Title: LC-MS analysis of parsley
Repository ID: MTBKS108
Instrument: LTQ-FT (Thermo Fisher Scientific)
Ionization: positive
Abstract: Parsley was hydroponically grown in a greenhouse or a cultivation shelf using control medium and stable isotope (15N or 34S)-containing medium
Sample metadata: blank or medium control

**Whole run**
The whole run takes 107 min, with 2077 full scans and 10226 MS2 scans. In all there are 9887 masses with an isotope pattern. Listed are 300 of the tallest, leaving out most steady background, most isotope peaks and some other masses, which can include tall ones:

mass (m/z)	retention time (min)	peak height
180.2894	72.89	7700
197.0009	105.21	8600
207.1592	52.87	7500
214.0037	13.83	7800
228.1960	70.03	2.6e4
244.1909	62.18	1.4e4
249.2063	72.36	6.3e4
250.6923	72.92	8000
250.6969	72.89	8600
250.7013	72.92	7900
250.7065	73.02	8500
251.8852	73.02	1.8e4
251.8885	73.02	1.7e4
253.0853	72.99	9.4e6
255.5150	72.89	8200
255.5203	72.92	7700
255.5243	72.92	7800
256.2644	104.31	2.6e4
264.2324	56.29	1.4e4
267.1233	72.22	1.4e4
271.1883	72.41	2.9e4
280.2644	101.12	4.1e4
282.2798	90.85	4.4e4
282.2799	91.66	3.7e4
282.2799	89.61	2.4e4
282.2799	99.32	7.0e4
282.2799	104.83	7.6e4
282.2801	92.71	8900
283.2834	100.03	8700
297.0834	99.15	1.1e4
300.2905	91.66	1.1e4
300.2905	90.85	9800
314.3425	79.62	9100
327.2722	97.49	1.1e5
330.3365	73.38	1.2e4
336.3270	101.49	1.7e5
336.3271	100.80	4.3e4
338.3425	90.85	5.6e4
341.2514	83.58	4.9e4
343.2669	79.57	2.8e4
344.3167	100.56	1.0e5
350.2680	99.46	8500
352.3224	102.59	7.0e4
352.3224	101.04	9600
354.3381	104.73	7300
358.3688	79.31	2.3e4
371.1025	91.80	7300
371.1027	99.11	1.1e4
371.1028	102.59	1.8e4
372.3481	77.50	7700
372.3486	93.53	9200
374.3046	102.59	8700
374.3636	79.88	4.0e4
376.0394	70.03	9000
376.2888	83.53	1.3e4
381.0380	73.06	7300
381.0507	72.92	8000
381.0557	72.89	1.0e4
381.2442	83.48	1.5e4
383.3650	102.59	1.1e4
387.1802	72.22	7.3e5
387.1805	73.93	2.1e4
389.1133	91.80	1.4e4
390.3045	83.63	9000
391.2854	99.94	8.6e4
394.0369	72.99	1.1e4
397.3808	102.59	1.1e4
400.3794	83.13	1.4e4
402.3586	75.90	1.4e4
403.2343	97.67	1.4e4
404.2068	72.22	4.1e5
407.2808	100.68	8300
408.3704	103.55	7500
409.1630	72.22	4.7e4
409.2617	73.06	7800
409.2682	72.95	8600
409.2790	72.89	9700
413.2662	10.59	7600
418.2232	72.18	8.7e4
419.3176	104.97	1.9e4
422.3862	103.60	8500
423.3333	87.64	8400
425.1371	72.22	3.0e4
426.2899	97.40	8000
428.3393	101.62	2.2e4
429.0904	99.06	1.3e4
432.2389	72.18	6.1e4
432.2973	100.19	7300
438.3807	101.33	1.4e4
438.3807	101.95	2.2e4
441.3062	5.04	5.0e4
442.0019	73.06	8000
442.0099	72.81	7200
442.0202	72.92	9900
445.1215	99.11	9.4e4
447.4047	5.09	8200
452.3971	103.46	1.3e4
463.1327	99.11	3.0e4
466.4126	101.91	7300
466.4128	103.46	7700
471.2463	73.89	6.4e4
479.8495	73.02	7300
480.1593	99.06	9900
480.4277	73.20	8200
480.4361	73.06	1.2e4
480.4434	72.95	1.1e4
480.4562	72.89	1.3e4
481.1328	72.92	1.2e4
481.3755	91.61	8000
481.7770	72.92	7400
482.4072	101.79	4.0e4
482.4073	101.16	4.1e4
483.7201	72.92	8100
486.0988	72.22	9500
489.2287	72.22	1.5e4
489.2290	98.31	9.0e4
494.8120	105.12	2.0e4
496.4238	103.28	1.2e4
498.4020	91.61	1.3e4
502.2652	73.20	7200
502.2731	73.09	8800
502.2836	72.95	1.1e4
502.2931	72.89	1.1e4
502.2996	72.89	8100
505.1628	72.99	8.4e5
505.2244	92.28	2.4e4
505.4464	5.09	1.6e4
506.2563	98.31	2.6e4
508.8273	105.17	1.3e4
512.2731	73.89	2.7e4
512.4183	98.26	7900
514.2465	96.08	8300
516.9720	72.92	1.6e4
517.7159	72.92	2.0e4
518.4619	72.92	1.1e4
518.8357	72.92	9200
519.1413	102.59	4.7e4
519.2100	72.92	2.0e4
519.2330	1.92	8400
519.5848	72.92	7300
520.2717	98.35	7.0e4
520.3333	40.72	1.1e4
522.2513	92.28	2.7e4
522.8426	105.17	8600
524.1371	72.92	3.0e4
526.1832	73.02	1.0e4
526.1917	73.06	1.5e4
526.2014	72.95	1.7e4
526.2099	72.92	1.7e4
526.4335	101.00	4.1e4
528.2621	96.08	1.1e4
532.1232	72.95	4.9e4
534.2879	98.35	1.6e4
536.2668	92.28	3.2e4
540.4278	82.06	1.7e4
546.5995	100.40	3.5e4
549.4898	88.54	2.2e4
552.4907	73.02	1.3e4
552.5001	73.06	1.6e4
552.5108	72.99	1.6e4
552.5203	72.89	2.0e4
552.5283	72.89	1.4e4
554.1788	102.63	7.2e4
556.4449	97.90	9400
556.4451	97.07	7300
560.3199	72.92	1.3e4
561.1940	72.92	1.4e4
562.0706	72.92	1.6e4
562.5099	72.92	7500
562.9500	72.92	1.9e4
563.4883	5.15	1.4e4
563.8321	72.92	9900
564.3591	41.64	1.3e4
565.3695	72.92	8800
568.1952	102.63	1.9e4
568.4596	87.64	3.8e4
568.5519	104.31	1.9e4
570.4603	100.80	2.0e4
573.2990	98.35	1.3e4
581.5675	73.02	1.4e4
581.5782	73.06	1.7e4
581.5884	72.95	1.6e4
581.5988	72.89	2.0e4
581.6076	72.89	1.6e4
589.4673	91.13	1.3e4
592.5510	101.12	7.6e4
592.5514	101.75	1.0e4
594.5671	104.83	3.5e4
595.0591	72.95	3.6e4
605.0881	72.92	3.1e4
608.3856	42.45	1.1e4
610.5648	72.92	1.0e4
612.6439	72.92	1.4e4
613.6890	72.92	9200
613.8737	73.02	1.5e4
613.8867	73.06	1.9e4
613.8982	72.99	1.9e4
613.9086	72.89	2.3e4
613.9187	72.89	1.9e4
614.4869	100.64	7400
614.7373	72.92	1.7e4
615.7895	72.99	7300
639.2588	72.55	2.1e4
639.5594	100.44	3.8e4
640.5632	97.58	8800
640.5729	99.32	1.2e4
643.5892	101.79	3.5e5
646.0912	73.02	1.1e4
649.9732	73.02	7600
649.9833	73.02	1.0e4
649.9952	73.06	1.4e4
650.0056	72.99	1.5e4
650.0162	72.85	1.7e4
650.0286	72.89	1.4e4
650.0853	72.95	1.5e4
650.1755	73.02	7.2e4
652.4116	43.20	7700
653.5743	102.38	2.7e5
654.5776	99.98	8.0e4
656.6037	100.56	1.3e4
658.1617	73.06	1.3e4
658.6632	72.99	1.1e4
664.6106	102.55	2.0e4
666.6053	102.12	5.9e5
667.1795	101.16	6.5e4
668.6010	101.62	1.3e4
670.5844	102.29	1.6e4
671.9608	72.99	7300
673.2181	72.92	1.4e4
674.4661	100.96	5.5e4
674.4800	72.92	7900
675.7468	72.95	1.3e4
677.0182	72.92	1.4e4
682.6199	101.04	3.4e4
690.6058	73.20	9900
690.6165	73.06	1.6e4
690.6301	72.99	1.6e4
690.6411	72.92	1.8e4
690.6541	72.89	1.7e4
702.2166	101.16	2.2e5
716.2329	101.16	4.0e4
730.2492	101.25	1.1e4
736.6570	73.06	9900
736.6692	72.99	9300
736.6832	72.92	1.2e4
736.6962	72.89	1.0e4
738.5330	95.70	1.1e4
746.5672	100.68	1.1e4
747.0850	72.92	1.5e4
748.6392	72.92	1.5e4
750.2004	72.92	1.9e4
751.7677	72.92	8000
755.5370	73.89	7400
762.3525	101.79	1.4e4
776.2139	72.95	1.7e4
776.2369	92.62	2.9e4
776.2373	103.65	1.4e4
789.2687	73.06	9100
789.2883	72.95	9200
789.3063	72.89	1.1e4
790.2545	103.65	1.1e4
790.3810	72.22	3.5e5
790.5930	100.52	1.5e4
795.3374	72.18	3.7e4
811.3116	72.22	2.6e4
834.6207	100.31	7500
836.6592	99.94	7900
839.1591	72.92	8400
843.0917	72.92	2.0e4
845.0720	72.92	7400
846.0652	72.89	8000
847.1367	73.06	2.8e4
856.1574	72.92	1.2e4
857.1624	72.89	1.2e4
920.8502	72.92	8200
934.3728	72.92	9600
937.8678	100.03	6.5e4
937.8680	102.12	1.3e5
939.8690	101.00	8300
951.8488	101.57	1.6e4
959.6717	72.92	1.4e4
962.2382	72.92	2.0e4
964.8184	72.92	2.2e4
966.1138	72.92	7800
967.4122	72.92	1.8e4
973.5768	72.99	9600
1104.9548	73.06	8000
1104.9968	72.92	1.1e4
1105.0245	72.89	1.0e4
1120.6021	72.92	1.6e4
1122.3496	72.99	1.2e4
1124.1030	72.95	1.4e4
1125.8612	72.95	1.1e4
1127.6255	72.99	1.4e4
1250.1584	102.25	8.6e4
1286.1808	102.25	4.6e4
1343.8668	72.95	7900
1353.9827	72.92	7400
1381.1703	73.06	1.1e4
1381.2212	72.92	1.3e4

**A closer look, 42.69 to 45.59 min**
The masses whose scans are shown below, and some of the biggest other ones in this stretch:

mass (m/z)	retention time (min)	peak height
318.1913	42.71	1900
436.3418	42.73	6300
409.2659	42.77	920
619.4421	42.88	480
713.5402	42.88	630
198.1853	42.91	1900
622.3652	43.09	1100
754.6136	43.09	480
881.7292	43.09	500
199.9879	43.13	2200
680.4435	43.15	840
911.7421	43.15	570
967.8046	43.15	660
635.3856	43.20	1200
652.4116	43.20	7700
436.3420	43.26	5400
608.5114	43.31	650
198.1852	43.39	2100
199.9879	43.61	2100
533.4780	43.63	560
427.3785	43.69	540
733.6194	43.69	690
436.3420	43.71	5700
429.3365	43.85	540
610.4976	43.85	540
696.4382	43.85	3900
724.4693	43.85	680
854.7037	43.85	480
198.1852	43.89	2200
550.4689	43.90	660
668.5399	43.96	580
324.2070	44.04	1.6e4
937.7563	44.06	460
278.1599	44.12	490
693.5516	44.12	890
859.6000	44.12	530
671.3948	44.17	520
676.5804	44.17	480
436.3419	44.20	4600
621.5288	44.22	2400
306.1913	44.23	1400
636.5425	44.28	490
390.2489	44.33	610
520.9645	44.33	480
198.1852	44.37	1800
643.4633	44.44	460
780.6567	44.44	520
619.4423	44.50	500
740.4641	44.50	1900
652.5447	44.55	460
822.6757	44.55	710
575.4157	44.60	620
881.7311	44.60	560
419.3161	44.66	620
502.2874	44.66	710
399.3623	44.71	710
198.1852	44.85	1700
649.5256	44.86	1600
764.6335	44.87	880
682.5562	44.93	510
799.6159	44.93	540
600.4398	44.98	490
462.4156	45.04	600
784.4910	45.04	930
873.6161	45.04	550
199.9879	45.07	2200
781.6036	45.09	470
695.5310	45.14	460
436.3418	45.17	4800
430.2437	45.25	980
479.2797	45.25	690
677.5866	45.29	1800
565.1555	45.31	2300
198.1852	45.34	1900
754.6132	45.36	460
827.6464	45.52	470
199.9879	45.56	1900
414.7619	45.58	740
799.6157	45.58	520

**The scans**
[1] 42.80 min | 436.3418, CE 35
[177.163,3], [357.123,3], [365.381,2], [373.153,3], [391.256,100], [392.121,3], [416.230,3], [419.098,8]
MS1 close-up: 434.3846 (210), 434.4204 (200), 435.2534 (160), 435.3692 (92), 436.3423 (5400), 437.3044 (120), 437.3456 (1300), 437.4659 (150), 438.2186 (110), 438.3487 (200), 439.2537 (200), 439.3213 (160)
Ion formula probably C26H46NO4+. Some main peaks are unassigned, so the spectrum may be mixed.

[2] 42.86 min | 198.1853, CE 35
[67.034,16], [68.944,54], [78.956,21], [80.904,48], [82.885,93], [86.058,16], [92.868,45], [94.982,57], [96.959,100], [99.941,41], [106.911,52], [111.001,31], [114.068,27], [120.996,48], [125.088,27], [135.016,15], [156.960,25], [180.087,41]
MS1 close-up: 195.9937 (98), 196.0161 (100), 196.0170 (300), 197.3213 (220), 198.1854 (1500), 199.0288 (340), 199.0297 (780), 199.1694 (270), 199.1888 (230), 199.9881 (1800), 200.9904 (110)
Ion formula probably C12H24NO+. Some main peaks are unassigned, so the spectrum may be mixed.

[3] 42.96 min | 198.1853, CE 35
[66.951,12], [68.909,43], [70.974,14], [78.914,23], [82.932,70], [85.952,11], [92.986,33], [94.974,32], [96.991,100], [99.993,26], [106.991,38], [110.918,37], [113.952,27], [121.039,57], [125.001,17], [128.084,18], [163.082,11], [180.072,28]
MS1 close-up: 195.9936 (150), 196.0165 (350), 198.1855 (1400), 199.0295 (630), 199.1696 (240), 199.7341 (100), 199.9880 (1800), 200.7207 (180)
Ion formula probably C12H24NO+. Some main peaks are unassigned, so the spectrum may be mixed.

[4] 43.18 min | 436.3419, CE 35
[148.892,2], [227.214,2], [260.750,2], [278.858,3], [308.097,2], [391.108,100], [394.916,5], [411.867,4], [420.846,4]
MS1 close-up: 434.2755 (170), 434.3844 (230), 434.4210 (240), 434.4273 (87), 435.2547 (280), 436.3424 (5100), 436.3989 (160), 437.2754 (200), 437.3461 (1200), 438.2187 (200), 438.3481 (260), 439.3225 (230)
Ion formula probably C26H46NO4+. Some main peaks are unassigned, so the spectrum may be mixed.

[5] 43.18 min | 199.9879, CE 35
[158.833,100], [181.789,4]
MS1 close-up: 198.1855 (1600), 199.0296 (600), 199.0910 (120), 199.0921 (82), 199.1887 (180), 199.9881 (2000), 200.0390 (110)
Likely inorganic or metal-containing ion.

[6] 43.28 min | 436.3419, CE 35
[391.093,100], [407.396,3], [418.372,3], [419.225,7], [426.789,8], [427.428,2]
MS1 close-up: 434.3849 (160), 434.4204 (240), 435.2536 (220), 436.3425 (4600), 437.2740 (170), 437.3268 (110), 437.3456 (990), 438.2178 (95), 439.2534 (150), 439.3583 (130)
Ion formula probably C26H46NO4+. Some main peaks are unassigned, so the spectrum may be mixed.

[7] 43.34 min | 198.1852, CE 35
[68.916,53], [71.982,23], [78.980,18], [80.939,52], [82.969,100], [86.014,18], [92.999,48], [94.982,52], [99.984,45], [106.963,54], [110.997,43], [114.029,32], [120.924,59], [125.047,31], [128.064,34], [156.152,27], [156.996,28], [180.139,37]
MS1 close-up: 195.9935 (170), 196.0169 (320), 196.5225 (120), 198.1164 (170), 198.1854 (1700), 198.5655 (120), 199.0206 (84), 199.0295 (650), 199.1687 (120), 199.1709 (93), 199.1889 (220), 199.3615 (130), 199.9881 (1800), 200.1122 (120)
Ion formula probably C12H24NO+. Some main peaks are unassigned, so the spectrum may be mixed.

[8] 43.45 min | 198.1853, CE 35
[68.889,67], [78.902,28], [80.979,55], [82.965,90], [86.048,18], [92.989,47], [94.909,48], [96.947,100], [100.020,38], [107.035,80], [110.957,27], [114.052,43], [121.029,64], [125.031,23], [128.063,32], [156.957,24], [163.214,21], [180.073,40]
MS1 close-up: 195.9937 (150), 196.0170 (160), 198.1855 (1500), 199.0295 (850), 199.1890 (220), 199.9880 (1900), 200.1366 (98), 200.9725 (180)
Ion formula probably C12H24NO+. Some main peaks are unassigned, so the spectrum may be mixed.

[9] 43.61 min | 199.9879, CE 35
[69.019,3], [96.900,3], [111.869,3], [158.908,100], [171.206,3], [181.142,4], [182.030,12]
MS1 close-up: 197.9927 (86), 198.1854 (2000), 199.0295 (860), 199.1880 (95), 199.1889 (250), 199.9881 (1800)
Likely inorganic or metal-containing ion.

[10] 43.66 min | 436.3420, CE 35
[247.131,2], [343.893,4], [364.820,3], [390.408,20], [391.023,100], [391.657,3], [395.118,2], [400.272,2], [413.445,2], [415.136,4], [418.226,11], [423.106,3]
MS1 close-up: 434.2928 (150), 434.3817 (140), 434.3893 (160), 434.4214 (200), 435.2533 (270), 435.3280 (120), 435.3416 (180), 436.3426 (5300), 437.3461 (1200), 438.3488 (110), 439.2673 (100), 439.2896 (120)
Ion formula probably C26H46NO4+. Some main peaks are unassigned, so the spectrum may be mixed.

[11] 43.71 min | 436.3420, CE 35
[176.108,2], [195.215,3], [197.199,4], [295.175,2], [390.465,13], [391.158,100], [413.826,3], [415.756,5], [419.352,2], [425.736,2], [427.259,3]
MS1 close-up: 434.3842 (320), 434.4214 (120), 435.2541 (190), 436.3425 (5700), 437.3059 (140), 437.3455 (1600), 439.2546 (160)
Ion formula probably C26H46NO4+. Some main peaks are unassigned, so the spectrum may be mixed.

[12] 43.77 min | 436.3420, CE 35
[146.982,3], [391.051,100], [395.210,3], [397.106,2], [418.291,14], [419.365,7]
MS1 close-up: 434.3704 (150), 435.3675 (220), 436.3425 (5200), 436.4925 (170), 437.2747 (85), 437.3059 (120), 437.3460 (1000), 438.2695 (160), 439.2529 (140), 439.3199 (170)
Ion formula probably C26H46NO4+. Some main peaks are unassigned, so the spectrum may be mixed.

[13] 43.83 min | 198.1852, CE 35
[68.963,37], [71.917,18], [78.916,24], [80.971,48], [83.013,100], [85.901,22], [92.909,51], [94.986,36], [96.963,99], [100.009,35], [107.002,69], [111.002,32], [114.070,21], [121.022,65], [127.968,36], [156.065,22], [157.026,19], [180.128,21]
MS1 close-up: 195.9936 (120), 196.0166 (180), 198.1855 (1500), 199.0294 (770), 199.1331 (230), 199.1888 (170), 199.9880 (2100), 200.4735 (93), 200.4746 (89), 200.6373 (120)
Ion formula probably C12H24NO+. Some main peaks are unassigned, so the spectrum may be mixed.

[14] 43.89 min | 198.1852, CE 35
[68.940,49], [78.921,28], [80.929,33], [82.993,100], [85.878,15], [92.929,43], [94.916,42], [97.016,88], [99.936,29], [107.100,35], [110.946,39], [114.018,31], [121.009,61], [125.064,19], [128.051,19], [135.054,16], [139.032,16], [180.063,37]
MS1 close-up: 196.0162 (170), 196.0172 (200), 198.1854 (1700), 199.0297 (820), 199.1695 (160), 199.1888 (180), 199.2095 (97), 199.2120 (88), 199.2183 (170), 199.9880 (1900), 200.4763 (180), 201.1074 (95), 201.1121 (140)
Ion formula probably C12H24NO+. Some main peaks are unassigned, so the spectrum may be mixed.

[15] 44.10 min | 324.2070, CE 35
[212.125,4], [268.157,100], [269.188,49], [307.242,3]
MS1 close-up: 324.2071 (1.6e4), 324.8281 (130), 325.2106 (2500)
Tentative formulas, best first: C20H26N3O+ 0.89. If right, neutral C20H25N3O, [M+H]+.

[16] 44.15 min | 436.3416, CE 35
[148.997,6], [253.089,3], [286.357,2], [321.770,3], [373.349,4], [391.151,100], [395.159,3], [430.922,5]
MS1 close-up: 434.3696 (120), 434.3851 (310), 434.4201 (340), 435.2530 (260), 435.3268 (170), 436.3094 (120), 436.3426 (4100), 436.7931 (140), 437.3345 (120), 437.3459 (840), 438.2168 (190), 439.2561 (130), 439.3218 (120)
Ion formula probably C26H46NO4+. Some main peaks are unassigned, so the spectrum may be mixed.

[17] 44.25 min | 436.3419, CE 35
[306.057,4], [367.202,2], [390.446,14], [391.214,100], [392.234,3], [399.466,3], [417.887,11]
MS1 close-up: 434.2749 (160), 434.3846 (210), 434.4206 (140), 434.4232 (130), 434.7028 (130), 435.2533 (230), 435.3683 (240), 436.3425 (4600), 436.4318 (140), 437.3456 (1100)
Ion formula probably C26H46NO4+. Some main peaks are unassigned, so the spectrum may be mixed.

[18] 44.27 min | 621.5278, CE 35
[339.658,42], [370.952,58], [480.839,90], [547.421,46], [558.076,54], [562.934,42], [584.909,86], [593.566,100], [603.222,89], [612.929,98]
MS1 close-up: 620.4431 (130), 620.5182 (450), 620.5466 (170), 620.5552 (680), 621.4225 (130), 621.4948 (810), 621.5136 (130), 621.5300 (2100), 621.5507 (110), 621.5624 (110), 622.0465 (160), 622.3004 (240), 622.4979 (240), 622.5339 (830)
Likely inorganic or metal-containing ion.

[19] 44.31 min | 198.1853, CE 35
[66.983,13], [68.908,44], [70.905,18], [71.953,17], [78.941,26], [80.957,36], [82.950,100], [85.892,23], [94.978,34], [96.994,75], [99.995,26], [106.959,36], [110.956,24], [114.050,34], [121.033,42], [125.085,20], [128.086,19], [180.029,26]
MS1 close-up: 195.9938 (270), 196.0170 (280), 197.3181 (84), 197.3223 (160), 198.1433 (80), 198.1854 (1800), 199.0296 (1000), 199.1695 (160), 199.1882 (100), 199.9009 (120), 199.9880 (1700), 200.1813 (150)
Ion formula probably C12H24NO+. Some main peaks are unassigned, so the spectrum may be mixed.

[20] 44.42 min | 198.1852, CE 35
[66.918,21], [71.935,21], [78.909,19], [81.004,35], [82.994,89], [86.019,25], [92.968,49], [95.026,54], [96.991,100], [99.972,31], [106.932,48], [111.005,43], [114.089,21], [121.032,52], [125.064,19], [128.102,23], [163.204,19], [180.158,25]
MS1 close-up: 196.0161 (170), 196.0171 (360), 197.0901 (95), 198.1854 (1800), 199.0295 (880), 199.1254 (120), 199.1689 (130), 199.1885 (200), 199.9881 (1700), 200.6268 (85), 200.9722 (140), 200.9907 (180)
Ion formula probably C12H24NO+. Some main peaks are unassigned, so the spectrum may be mixed.

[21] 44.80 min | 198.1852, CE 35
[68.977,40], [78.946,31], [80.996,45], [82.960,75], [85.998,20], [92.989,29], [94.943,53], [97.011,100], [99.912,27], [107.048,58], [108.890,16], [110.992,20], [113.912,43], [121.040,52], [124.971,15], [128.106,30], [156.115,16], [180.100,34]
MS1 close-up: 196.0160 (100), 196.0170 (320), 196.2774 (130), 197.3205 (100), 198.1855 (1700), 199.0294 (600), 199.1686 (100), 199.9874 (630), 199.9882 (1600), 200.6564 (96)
Ion formula probably C12H24NO+. Some main peaks are unassigned, so the spectrum may be mixed.

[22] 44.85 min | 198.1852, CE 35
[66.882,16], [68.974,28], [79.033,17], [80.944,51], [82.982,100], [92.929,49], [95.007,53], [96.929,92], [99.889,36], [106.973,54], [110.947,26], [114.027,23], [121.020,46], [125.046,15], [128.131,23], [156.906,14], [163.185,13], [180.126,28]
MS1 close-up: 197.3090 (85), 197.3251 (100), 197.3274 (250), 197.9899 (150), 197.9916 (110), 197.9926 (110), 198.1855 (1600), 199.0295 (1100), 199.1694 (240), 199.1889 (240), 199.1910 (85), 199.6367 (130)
Ion formula probably C12H24NO+. Some main peaks are unassigned, so the spectrum may be mixed.

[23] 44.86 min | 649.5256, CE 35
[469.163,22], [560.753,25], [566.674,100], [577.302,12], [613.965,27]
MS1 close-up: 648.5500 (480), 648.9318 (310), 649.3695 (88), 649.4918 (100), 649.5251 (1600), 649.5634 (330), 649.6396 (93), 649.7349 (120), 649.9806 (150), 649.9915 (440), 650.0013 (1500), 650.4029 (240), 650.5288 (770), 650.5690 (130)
Likely inorganic or metal-containing ion. The spectrum may be mixed.

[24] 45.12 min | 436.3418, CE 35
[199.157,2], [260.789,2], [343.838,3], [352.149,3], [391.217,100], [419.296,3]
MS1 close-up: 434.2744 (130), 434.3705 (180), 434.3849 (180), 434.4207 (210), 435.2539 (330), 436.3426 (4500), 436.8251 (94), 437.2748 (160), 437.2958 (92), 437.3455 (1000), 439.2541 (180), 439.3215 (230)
Ion formula probably C26H46NO4+. Some main peaks are unassigned, so the spectrum may be mixed.

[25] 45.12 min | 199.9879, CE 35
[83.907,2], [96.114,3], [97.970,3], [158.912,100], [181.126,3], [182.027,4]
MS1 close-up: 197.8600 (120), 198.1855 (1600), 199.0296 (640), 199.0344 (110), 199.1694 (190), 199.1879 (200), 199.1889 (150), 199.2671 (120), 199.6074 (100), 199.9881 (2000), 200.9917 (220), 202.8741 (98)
Likely inorganic or metal-containing ion.

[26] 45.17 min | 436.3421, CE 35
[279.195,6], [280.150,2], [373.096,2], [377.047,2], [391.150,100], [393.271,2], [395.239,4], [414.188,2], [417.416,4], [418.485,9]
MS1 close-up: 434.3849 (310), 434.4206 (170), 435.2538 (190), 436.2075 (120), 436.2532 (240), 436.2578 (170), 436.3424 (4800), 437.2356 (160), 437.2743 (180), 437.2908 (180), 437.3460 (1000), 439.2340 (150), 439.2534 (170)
Ion formula probably C26H46NO4+. Some main peaks are unassigned, so the spectrum may be mixed.

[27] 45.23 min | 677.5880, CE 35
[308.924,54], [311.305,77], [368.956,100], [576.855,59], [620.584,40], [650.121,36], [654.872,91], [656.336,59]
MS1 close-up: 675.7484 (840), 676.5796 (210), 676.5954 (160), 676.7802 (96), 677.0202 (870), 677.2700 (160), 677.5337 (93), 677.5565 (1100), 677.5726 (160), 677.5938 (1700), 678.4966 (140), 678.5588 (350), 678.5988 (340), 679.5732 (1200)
Likely inorganic or metal-containing ion. The spectrum may be mixed.

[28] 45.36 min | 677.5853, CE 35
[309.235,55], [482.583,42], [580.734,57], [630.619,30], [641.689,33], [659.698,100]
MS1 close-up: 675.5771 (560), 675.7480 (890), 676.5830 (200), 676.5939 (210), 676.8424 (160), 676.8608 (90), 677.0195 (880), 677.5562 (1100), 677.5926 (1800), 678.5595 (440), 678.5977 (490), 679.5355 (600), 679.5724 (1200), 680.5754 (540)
Likely inorganic or metal-containing ion.

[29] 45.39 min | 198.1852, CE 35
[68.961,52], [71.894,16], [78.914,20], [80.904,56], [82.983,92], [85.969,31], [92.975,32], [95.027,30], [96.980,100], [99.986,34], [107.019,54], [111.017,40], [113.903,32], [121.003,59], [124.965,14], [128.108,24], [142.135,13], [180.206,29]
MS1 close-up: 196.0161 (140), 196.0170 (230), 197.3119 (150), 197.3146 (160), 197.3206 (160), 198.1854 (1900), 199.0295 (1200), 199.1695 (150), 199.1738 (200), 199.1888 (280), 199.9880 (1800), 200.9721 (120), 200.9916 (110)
Ion formula probably C12H24NO+. Some main peaks are unassigned, so the spectrum may be mixed.

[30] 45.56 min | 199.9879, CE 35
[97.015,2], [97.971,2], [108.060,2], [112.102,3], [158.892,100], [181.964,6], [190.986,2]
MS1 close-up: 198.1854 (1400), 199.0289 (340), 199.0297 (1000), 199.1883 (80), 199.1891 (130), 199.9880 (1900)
Likely inorganic or metal-containing ion.

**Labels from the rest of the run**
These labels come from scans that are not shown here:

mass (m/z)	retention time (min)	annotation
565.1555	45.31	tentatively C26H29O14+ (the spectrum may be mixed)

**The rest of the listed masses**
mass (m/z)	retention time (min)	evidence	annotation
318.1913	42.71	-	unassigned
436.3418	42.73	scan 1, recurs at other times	tentatively C26H46NO4+ (the spectrum may be mixed) (perhaps background, or a peak's tail)
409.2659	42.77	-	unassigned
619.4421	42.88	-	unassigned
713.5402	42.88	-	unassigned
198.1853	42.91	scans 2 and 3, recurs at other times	tentatively C12H24NO+ (the spectrum may be mixed) (perhaps background, or a peak's tail)
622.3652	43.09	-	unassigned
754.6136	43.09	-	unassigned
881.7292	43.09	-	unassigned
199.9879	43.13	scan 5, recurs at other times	probably an inorganic or metal-containing ion (perhaps background, or a peak's tail)
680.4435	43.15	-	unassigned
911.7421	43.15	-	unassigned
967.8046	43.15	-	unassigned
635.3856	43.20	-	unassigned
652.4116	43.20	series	probably a PEG-type polymer or detergent, in a series with steps of C2H4O
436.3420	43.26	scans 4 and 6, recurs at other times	tentatively C26H46NO4+ (the spectrum may be mixed) (perhaps background, or a peak's tail)
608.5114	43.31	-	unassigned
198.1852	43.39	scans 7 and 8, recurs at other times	tentatively C12H24NO+ (the spectrum may be mixed) (perhaps background, or a peak's tail)
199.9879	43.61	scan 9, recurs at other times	probably an inorganic or metal-containing ion (perhaps background, or a peak's tail)
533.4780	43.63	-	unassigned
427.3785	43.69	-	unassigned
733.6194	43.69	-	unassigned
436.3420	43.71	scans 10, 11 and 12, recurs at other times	tentatively C26H46NO4+ (the spectrum may be mixed) (perhaps background, or a peak's tail)
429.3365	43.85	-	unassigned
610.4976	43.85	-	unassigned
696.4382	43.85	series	probably a PEG-type polymer or detergent, in a series with steps of C2H4O
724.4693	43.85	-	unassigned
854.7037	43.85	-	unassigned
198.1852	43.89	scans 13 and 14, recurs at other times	tentatively C12H24NO+ (the spectrum may be mixed) (perhaps background, or a peak's tail)
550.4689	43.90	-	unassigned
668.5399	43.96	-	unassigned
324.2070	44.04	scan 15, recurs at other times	unassigned (perhaps background, or a peak's tail)
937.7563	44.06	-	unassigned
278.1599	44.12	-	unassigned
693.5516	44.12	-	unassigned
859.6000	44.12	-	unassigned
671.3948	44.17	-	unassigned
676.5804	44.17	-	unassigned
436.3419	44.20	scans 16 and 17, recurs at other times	tentatively C26H46NO4+ (the spectrum may be mixed) (perhaps background, or a peak's tail)
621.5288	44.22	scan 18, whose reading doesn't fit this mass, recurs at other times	unassigned (perhaps background, or a peak's tail)
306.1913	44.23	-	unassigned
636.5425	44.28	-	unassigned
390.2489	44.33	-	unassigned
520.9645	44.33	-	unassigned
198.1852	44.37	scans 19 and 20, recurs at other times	tentatively C12H24NO+ (the spectrum may be mixed) (perhaps background, or a peak's tail)
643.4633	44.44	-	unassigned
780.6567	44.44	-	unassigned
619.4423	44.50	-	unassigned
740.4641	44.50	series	probably a PEG-type polymer or detergent, in a series with steps of C2H4O
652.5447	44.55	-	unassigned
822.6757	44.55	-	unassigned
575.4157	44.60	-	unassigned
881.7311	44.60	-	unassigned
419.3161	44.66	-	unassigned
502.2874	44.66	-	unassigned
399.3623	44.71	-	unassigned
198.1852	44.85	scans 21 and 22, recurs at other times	tentatively C12H24NO+ (the spectrum may be mixed) (perhaps background, or a peak's tail)
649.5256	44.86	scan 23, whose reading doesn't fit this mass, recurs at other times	unassigned (perhaps background, or a peak's tail)
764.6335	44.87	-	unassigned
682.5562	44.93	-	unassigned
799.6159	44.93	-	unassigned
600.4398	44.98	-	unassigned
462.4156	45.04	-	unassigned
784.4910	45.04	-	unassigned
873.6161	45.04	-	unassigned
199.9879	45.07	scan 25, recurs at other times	probably an inorganic or metal-containing ion (perhaps background, or a peak's tail)
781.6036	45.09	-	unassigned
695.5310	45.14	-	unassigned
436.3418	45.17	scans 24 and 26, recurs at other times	tentatively C26H46NO4+ (the spectrum may be mixed) (perhaps background, or a peak's tail)
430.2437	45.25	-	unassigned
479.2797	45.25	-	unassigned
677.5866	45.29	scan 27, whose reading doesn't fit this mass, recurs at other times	unassigned (perhaps background, or a peak's tail)
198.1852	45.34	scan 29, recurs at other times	tentatively C12H24NO+ (the spectrum may be mixed) (perhaps background, or a peak's tail)
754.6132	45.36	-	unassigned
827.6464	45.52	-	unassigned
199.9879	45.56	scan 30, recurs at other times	probably an inorganic or metal-containing ion (perhaps background, or a peak's tail)
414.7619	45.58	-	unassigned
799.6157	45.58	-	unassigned